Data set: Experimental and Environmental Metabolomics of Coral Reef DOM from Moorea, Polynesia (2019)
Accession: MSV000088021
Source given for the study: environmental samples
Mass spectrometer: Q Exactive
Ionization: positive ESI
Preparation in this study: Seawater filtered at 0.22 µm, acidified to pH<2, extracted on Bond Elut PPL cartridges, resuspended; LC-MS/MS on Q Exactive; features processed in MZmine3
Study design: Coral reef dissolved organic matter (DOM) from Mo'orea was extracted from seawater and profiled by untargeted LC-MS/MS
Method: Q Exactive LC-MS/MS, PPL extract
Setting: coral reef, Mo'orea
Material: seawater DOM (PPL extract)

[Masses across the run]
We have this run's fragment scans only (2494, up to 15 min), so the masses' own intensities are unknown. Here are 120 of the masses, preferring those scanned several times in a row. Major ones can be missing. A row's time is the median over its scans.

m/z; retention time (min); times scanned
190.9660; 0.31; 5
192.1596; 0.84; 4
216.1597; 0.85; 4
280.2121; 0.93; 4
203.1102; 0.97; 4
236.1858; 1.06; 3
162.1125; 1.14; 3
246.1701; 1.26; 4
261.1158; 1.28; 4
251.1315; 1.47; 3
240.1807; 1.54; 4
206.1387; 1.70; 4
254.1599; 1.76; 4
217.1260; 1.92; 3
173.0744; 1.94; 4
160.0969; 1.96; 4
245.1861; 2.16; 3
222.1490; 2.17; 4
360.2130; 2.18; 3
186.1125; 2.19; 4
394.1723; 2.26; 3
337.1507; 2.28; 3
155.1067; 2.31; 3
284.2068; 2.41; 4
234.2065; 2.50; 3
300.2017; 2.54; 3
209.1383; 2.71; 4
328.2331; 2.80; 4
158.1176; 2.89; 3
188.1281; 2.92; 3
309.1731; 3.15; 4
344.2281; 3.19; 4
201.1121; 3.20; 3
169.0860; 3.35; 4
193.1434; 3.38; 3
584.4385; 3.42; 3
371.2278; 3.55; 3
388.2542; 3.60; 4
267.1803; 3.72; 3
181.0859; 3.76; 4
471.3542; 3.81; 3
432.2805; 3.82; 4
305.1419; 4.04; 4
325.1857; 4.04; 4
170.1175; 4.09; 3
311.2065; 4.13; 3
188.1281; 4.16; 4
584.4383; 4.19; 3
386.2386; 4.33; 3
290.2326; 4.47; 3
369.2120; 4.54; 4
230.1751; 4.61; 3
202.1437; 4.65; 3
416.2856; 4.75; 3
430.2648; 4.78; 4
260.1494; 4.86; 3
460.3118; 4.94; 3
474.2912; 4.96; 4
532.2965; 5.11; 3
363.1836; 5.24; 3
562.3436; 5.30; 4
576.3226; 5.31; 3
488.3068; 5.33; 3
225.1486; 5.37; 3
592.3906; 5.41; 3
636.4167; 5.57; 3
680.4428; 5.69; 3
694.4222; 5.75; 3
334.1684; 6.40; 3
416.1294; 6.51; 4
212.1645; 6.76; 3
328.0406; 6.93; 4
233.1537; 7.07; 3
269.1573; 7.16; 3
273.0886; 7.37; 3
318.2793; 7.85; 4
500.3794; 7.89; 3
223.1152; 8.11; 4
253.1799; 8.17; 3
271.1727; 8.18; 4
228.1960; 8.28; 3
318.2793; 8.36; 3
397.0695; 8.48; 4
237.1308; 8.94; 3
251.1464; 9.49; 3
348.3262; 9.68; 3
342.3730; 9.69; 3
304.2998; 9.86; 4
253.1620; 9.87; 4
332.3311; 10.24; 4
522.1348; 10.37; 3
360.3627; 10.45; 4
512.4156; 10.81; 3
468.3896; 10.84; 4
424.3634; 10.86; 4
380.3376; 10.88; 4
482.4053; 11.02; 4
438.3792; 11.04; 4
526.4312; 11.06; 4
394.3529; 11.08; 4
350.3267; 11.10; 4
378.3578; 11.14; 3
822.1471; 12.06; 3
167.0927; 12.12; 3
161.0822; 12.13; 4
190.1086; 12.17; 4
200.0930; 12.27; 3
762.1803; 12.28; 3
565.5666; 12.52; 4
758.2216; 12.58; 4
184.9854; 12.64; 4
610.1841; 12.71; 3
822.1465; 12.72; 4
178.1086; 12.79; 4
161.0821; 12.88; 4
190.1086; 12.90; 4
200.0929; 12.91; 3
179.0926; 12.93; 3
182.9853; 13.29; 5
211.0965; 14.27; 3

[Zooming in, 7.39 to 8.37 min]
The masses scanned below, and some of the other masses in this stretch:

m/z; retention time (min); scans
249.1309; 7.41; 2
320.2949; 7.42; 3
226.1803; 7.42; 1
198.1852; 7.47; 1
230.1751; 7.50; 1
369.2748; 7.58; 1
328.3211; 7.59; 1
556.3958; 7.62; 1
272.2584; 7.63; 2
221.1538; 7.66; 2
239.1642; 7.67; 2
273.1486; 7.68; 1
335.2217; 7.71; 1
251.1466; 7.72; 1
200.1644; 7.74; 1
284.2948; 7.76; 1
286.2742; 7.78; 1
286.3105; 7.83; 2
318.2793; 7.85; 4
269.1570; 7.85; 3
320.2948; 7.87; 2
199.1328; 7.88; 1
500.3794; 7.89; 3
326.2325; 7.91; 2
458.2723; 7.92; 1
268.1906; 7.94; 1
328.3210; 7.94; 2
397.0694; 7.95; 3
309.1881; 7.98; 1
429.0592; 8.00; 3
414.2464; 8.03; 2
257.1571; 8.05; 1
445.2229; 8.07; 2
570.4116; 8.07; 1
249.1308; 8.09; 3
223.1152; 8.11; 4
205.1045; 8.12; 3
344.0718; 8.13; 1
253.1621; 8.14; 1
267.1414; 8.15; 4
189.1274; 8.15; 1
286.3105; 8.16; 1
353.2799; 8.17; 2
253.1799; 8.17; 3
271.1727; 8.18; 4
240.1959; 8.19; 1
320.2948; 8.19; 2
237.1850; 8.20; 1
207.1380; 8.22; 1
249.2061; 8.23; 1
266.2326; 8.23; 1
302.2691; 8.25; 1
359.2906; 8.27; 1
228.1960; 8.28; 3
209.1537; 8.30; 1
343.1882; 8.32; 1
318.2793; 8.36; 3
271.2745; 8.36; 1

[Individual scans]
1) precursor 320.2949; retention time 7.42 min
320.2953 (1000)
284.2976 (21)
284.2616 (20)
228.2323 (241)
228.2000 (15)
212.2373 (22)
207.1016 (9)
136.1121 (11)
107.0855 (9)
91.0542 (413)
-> C21H38NO+; most likely C21H38NO as [M]+. No structure assigned.
Peak assignments:
320.2953 = precursor
228.2323 = C14H30NO+ loss of C7H8
212.2373 = C14H30N+
91.0542 = C7H7+

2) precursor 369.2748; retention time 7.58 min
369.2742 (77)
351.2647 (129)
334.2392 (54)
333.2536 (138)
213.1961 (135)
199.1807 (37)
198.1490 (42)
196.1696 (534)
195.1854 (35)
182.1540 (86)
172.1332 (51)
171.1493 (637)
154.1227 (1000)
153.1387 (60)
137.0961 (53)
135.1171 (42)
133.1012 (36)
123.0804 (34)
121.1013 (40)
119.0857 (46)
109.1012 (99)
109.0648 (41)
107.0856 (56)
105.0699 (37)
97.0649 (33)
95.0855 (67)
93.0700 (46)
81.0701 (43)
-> Composition C20H37N2O4+; not identified further.
Peak assignments:
369.2742 = precursor
351.2647 = C20H35N2O3+ loss of H2O
333.2536 = C20H33N2O2+ loss of 2 H2O
213.1961 = C12H25N2O+
198.1490 = C11H20NO2+
196.1696 = C12H22NO+
182.1540 = C11H20NO+
172.1332 = C9H18NO2+
171.1493 = C9H19N2O+
154.1227 = C9H16NO+
153.1387 = C9H17N2+
137.0961 = C9H13O+
135.1171 = C10H15+
121.1013 = C9H13+
119.0857 = C9H11+
109.1012 = C8H13+
109.0648 = C7H9O+
107.0856 = C8H11+
95.0855 = C7H11+
93.0700 = C7H9+
81.0701 = C6H9+

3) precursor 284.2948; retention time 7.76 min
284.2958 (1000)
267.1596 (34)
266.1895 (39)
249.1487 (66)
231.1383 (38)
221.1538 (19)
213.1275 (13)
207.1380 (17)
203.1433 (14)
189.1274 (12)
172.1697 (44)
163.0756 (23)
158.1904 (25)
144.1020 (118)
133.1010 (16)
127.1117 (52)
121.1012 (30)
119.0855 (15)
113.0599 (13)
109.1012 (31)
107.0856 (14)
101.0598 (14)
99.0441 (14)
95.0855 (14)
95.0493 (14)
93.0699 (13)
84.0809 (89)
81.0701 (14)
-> C18H38NO+; most likely C18H37NO as [M+H]+. No structure assigned.

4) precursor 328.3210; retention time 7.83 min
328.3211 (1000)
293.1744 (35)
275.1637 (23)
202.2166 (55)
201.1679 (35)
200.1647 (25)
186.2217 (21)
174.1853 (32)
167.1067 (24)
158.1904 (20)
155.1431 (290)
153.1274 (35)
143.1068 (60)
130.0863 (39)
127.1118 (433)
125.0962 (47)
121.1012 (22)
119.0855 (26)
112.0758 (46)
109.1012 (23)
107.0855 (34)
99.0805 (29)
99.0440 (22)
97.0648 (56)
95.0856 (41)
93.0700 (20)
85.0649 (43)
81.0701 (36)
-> [M+NH4]+ of C20H38O2; a weak lead is dec-9-enyl decanoate, C=CCCCCCCCCOC(=O)CCCCCCCCC or something close to it.
Peak assignments:
328.3211 = precursor
202.2166 = C12H28NO+
200.1647 = C11H22NO2+
186.2217 = C12H28N+
174.1853 = C10H24NO+
158.1904 = C10H24N+
155.1431 = C10H19O+
153.1274 = C10H17O+
143.1068 = C8H15O2+
127.1118 = C8H15O+
125.0962 = C8H13O+
121.1012 = C9H13+
119.0855 = C9H11+
109.1012 = C8H13+
107.0855 = C8H11+
99.0805 = C6H11O+
99.0440 = C5H7O2+
97.0648 = C6H9O+
95.0856 = C7H11+
93.0700 = C7H9+
85.0649 = C5H9O+
81.0701 = C6H9+

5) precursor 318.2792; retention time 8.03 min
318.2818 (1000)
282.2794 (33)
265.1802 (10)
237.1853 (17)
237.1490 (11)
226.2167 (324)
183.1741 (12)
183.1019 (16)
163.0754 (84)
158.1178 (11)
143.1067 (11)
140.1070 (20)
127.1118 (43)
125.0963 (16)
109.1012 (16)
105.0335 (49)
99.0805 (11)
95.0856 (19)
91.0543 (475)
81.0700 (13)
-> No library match. Ranked ion formulas (unconfirmed): C21H36NO+, score 0.74. If right, neutral C21H35NO, [M+H]+. If C21H36NO+: peaks explained: 226.2167 C14H28NO+, 140.1070 C8H14NO+, 127.1118 C8H15O+, 105.0335 C7H5O+, 91.0543 C7H7+.

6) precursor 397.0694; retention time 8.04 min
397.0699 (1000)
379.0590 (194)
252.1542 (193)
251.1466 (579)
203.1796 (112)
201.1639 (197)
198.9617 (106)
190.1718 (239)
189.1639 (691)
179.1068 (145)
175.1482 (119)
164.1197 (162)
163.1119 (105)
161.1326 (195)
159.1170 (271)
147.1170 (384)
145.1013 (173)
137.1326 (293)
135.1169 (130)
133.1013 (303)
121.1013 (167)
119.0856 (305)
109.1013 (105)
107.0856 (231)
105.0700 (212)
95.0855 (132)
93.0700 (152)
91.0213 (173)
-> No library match. Formula: undetermined. Mass differences fit H2O to 379.0590. Low-mass fragments fit 163.1119 C11H15O+, 161.1326 C12H17+, 159.1170 C12H15+, 147.1170 C11H15+, 145.1013 C11H13+, 137.1326 C10H17+, 135.1169 C10H15+, 133.1013 C10H13+, 121.1013 C9H13+, 119.0856 C9H11+, 109.1013 C8H13+, 107.0856 C8H11+, 105.0700 C8H9+, 95.0855 C7H11+, 93.0700 C7H9+.

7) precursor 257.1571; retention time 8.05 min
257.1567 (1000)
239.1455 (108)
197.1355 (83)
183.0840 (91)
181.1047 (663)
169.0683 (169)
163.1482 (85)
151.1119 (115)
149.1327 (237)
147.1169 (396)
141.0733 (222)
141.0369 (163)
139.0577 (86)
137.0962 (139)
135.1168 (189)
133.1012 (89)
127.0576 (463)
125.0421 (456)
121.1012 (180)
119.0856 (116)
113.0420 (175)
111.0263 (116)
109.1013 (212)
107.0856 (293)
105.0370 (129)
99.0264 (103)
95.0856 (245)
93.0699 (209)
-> Composition C14H25O2S+; not identified further.
Peak assignments:
257.1567 = precursor
197.1355 = C12H21S+ loss of C2H4O2
183.0840 = C10H15OS+ loss of C4H10O
181.1047 = C11H17S+ loss of C3H8O2
169.0683 = C9H13OS+ loss of C5H12O
163.1482 = C12H19+ loss of C2H6O2S
151.1119 = C10H15O+
149.1327 = C11H17+
147.1169 = C11H15+
141.0733 = C8H13S+
141.0369 = C7H9OS+
139.0577 = C8H11S+
137.0962 = C9H13O+
135.1168 = C10H15+
133.1012 = C10H13+
127.0576 = C7H11S+
125.0421 = C7H9S+
121.1012 = C9H13+
119.0856 = C9H11+
113.0420 = C6H9S+
111.0263 = C6H7S+
109.1013 = C8H13+
107.0856 = C8H11+
105.0370 = C4H9OS+
99.0264 = C5H7S+
95.0856 = C7H11+
93.0699 = C7H9+

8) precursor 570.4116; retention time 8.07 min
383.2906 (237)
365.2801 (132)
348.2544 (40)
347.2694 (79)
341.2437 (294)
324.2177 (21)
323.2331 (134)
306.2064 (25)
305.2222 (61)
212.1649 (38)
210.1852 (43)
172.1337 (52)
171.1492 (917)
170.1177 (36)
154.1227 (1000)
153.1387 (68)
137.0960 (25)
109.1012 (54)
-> Tentative composition C30H56N3O7+.
Peak assignments:
383.2906 = C21H39N2O4+
365.2801 = C21H37N2O3+
348.2544 = C21H34NO3+
347.2694 = C21H35N2O2+
341.2437 = C18H33N2O4+
323.2331 = C18H31N2O3+
305.2222 = C18H29N2O2+
210.1852 = C13H24NO+
172.1337 = C9H18NO2+
171.1492 = C9H19N2O+
154.1227 = C9H16NO+
153.1387 = C9H17N2+
109.1012 = C8H13+

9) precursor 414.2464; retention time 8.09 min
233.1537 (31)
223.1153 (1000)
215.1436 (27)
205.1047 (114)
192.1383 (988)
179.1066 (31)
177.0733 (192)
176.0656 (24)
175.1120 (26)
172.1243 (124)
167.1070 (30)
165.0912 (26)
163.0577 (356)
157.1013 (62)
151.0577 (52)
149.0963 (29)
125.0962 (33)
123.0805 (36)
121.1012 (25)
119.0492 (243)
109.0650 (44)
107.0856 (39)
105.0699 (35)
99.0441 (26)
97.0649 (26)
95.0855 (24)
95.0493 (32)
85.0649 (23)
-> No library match. Ranked ion formulas (unconfirmed): C25H36NO2S+, score 0.89. If C25H36NO2S+: peaks explained: 223.1153 C13H19OS+, 205.1047 C13H17S+, 192.1383 C12H18NO+, 177.0733 C11H13S+, 163.0577 C10H11S+, 157.1013 C12H13+, 151.0577 C9H11S+, 119.0492 C8H7O+, 109.0650 C7H9O+.

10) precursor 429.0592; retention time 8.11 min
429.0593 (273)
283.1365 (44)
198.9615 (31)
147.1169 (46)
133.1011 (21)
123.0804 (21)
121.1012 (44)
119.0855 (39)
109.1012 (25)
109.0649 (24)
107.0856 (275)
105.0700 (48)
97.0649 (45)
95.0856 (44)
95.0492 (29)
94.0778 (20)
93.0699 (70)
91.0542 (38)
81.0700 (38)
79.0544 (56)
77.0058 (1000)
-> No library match. Ranked ion formulas (unconfirmed): C22H19Cl2N2OS+, score 0.37. Low-mass fragments fit 107.0856 C8H11+, 93.0699 C7H9+, 79.0544 C6H7+.

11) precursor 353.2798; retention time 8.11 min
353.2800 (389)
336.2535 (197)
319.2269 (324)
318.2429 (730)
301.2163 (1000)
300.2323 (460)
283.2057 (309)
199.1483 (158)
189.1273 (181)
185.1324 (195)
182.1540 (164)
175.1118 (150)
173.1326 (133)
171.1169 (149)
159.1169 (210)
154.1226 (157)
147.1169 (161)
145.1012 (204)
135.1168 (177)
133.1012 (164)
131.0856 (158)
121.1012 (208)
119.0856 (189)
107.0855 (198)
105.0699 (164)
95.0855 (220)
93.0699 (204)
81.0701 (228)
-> Tentative composition C20H37N2O3+. Another ion of the same compound would help confirm this.
Peak assignments:
353.2800 = precursor
336.2535 = C20H34NO3+ loss of NH3
318.2429 = C20H32NO2+ loss of H2O + NH3
300.2323 = C20H30NO+ loss of 2 H2O + NH3
189.1273 = C13H17O+
185.1324 = C14H17+
182.1540 = C11H20NO+
175.1118 = C12H15O+
173.1326 = C13H17+
171.1169 = C13H15+
159.1169 = C12H15+
154.1226 = C9H16NO+
147.1169 = C11H15+
145.1012 = C11H13+
135.1168 = C10H15+
133.1012 = C10H13+
131.0856 = C10H11+
121.1012 = C9H13+
119.0856 = C9H11+
107.0855 = C8H11+
105.0699 = C8H9+
95.0855 = C7H11+
93.0699 = C7H9+
81.0701 = C6H9+

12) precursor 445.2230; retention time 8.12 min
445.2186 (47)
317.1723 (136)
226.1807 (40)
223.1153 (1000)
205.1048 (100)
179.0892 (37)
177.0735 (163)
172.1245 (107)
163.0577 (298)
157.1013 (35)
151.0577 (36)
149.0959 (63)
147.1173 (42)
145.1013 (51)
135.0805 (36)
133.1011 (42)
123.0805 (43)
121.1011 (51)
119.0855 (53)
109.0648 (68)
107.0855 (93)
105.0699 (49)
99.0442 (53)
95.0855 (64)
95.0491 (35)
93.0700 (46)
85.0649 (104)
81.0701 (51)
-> Tentative composition C26H37O2S2+.
Peak assignments:
445.2186 = precursor
223.1153 = C13H19OS+
205.1048 = C13H17S+
177.0735 = C11H13S+
172.1245 = C13H16+•
163.0577 = C10H11S+
149.0959 = C10H13O+
147.1173 = C11H15+
145.1013 = C11H13+
133.1011 = C10H13+
123.0805 = C8H11O+
121.1011 = C9H13+
119.0855 = C9H11+
109.0648 = C7H9O+
107.0855 = C8H11+
105.0699 = C8H9+
99.0442 = C5H7O2+
95.0855 = C7H11+
93.0700 = C7H9+
85.0649 = C5H9O+
81.0701 = C6H9+

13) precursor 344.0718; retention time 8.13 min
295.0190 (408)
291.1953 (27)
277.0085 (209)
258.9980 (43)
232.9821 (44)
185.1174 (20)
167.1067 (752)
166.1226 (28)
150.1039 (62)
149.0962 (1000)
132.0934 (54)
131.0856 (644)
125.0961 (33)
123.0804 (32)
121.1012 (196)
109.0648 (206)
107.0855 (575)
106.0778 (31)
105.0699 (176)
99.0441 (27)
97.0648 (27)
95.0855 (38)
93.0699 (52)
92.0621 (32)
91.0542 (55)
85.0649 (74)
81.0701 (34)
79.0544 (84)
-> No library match. Ranked ion formulas (unconfirmed): C15H19ClNO4S+, score 0.16. Low-mass fragments fit 131.0856 C10H11+, 121.1012 C9H13+, 109.0648 C7H9O+, 107.0855 C8H11+, 105.0699 C8H9+, 93.0699 C7H9+, 91.0542 C7H7+, 85.0649 C5H9O+, 79.0544 C6H7+.

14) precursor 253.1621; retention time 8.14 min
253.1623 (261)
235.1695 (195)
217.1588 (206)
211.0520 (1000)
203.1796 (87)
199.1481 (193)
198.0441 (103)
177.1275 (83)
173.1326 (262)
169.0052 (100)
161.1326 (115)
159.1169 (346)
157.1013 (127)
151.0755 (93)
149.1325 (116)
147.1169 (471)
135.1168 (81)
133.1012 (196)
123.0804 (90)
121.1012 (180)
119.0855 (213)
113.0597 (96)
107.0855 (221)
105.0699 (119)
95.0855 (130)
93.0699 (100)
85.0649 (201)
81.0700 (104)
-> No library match. Formula: undetermined. Low-mass fragments fit 161.1326 C12H17+, 149.1325 C11H17+, 147.1169 C11H15+, 135.1168 C10H15+, 133.1012 C10H13+, 123.0804 C8H11O+, 121.1012 C9H13+, 119.0855 C9H11+, 107.0855 C8H11+, 105.0699 C8H9+, 95.0855 C7H11+, 93.0699 C7H9+, 85.0649 C5H9O+, 81.0700 C6H9+.

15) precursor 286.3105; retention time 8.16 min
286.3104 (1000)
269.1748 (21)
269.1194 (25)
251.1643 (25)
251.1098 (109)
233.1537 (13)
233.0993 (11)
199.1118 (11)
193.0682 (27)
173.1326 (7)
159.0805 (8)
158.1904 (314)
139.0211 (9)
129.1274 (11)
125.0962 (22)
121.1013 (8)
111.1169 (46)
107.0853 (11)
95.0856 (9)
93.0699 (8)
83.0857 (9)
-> C18H40NO+; most likely C18H39NO as [M+H]+. No structure assigned.
Peak assignments:
286.3104 = precursor
158.1904 = C10H24N+
111.1169 = C8H15+

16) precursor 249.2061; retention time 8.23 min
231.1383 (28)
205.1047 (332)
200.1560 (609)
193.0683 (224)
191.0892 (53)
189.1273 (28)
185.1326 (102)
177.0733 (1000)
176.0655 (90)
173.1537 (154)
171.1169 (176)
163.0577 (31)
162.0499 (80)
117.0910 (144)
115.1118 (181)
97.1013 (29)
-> C13H29O4+; most likely C13H28O4 as [M+H]+. No structure assigned. Much of the strong signal is not assigned to this ion.

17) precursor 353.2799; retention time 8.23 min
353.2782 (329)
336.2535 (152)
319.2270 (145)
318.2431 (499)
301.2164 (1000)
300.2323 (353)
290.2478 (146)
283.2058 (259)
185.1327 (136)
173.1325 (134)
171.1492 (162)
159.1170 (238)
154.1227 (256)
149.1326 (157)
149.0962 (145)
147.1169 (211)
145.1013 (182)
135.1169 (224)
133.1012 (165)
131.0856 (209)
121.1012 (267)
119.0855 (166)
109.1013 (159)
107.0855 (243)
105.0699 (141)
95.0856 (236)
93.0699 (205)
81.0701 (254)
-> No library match. Ranked ion formulas (unconfirmed): C20H37N2O3+, score 0.92. If right, neutral C20H36N2O3, [M+H]+. If C20H37N2O3+: fragments: 336.2535 C20H34NO3+, 318.2431 C20H32NO2+, 300.2323 C20H30NO+, 290.2478 C19H32NO+, 185.1327 C14H17+, 173.1325 C13H17+, 171.1492 C9H19N2O+, 159.1170 C12H15+, 154.1227 C9H16NO+, 149.1326 C11H17+, 149.0962 C10H13O+, 147.1169 C11H15+, 145.1013 C11H13+, 135.1169 C10H15+, 133.1012 C10H13+, 131.0856 C10H11+, 121.1012 C9H13+, 119.0855 C9H11+, 109.1013 C8H13+, 107.0855 C8H11+, 105.0699 C8H9+, 95.0856 C7H11+, 93.0699 C7H9+, 81.0701 C6H9+. Mass differences fit NH3 to 336.2535, H2O + NH3 to 318.2431.

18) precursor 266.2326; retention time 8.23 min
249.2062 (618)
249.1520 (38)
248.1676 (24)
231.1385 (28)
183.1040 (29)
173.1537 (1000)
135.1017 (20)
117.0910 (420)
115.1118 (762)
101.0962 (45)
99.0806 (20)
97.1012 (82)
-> Elutes with scan 16, and the two masses fit one molecule, C13H28O4, as [M+H]+ there and [M+NH4]+ here. Likely Tri(propylene glycol) butyl ether, CCCCOCC(C)OCC(C)OCC(C)O (C13H28O4, [M+NH4]+).
Candidates for C13H28O4 [M+NH4]+, with the chance of each:
Tri(propylene glycol) butyl ether, CCCCOCC(C)OCC(C)OCC(C)O, p=0.71
3-[3-(3-butoxypropoxy)propoxy]propan-1-ol, CCCCOCCCOCCCOCCCO, p=0.08
not listed, p=0.21
Peak assignments:
249.2062 = C13H29O4+ loss of NH3
173.1537 = C10H21O2+ (*C(C)COC(C)COCCCC)
117.0910 = C6H13O2+ (*CC(C)OCC(C)O)
115.1118 = C7H15O+ (*C(C)COCCCC)
101.0962 = C6H13O+
97.1012 = C7H13+

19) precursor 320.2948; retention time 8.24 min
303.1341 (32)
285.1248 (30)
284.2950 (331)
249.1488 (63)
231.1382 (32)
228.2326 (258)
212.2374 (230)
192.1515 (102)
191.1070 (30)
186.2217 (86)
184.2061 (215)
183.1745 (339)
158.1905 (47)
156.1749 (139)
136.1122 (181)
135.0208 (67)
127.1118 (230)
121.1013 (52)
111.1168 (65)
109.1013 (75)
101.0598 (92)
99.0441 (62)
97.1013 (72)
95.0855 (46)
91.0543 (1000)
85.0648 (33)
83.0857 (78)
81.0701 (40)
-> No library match. Ranked ion formulas (unconfirmed): C21H38NO+, score 0.87. If right, neutral C21H37NO, [M+H]+. If C21H38NO+: fragment formulas: 228.2326 C14H30NO+, 212.2374 C14H30N+, 186.2217 C12H28N+, 184.2061 C12H26N+, 183.1745 C12H23O+, 158.1905 C10H24N+, 156.1749 C10H22N+, 136.1122 C9H14N+, 127.1118 C8H15O+, 121.1013 C9H13+, 111.1168 C8H15+, 109.1013 C8H13+, 97.1013 C7H13+, 95.0855 C7H11+, 91.0543 C7H7+, 83.0857 C6H11+.

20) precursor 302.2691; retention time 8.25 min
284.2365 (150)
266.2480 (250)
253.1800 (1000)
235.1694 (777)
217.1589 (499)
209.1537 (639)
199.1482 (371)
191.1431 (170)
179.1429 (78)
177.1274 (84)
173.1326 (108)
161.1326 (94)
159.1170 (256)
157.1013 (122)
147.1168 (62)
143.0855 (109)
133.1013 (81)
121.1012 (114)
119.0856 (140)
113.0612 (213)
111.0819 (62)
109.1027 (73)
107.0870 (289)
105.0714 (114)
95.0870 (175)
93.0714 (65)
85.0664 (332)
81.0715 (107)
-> Composition C17H36NO3+; not identified further. This scan alone may not settle the call. Much of the strong signal is not assigned to this ion.

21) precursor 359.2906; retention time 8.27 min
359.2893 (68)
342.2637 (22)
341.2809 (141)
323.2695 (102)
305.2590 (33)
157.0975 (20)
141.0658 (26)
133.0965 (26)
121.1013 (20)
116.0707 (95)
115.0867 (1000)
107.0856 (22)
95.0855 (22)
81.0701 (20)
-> [M+H]+ of C19H38N2O4; probably 3-hydroxytetradecanoyl ornithine, CCCCCCCCCCCC(O)CC(=O)NC(CCCN)C(=O)O or a near isomer. Class: Carboxylic acids and derivatives.
Peak assignments:
359.2893 = precursor
341.2809 = C19H37N2O3+ loss of H2O
323.2695 = C19H35N2O2+ loss of 2 H2O
116.0707 = C5H10NO2+
115.0867 = C5H11N2O+

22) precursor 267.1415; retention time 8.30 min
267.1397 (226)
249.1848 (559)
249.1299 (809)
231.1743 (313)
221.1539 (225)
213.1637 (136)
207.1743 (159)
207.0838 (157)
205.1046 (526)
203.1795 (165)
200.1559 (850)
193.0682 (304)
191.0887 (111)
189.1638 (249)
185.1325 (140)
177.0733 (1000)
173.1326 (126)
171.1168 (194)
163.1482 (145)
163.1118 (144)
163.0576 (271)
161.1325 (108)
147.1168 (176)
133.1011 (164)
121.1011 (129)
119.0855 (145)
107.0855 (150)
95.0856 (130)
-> C15H23O2S+; most likely C15H22O2S as [M+H]+. No structure assigned.
Peak assignments:
267.1397 = precursor
249.1299 = C15H21OS+ loss of H2O
221.1539 = C14H21O2+ loss of CH2S
207.1743 = C14H23O+ loss of COS
207.0838 = C12H15OS+ loss of C3H8O
205.1046 = C13H17S+ loss of C2H6O2
203.1795 = C15H23+ loss of O2S
200.1559 = C15H20+•
193.0682 = C11H13OS+ loss of C4H10O
191.0887 = C12H15S+ loss of C3H8O2
189.1638 = C14H21+ loss of CH2O2S
185.1325 = C14H17+
177.0733 = C11H13S+ loss of C4H10O2
173.1326 = C13H17+ loss of C2H6O2S
171.1168 = C13H15+
163.1482 = C12H19+
163.1118 = C11H15O+
163.0576 = C10H11S+
161.1325 = C12H17+
147.1168 = C11H15+
133.1011 = C10H13+
121.1011 = C9H13+
119.0855 = C9H11+
107.0855 = C8H11+
95.0856 = C7H11+

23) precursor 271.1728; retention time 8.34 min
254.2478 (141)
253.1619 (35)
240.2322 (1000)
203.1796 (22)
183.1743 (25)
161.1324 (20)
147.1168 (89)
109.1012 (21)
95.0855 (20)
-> Tentative composition C15H27O2S+. This scan alone may not settle the call. Much of the strong signal is not assigned to this ion.

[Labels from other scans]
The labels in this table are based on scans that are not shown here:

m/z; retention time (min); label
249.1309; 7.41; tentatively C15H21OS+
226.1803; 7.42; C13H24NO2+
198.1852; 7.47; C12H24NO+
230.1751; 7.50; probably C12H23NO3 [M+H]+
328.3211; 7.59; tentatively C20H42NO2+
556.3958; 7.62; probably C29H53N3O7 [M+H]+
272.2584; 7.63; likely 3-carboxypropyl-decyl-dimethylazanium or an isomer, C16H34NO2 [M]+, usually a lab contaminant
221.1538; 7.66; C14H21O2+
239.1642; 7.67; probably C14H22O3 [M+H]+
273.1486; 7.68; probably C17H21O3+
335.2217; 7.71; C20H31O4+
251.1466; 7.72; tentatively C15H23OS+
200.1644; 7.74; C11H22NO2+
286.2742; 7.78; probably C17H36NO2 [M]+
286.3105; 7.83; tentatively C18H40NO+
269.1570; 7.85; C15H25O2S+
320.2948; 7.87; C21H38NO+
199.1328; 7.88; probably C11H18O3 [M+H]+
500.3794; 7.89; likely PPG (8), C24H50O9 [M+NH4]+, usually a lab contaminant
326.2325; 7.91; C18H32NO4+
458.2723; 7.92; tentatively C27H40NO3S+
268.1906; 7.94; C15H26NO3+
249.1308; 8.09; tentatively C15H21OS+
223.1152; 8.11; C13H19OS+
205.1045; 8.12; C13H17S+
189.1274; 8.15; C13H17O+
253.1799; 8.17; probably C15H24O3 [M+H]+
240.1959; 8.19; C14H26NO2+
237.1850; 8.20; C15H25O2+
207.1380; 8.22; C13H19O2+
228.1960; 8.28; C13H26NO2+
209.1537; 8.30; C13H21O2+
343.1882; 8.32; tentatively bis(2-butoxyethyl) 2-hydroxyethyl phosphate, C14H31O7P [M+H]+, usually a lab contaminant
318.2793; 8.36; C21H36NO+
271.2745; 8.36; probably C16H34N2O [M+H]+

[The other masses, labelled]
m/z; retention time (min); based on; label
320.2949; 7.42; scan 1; probably C21H38NO [M]+
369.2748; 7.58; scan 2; C20H37N2O4+
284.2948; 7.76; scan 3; probably C18H37NO [M+H]+
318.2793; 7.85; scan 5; no label
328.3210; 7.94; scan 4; tentatively dec-9-enyl decanoate or an isomer, C20H38O2 [M+NH4]+
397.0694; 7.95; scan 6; no label
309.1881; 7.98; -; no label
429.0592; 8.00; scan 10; no label
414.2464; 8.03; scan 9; no label
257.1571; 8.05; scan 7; C14H25O2S+
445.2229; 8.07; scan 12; tentatively C26H37O2S2+
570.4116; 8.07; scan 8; tentatively C30H56N3O7+
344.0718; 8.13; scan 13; no label
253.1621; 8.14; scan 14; no label
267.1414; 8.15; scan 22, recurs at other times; probably C15H22O2S [M+H]+ (perhaps background, or a peak's tail)
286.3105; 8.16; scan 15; probably C18H39NO [M+H]+
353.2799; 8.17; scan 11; tentatively C20H37N2O3+
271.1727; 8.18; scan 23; tentatively C15H27O2S+ (the spectrum may be mixed)
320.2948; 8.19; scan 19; no label
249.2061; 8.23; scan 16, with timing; probably [M+H]+ of the molecule that gives 266.2326 (likely Tri(propylene glycol) butyl ether), usually a lab contaminant
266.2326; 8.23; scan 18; likely Tri(propylene glycol) butyl ether, C13H28O4 [M+NH4]+, usually a lab contaminant
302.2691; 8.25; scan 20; probably C17H36NO3+ (the spectrum may be mixed)
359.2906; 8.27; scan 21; likely 3-hydroxytetradecanoyl ornithine or an isomer, C19H38N2O4 [M+H]+

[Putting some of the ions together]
- At 8.23 min, 2 masses probably come from one molecule, likely Tri(propylene glycol) butyl ether (C13H28O4), usually a lab contaminant: 266.2326 [M+NH4]+ and 249.2061 [M+H]+.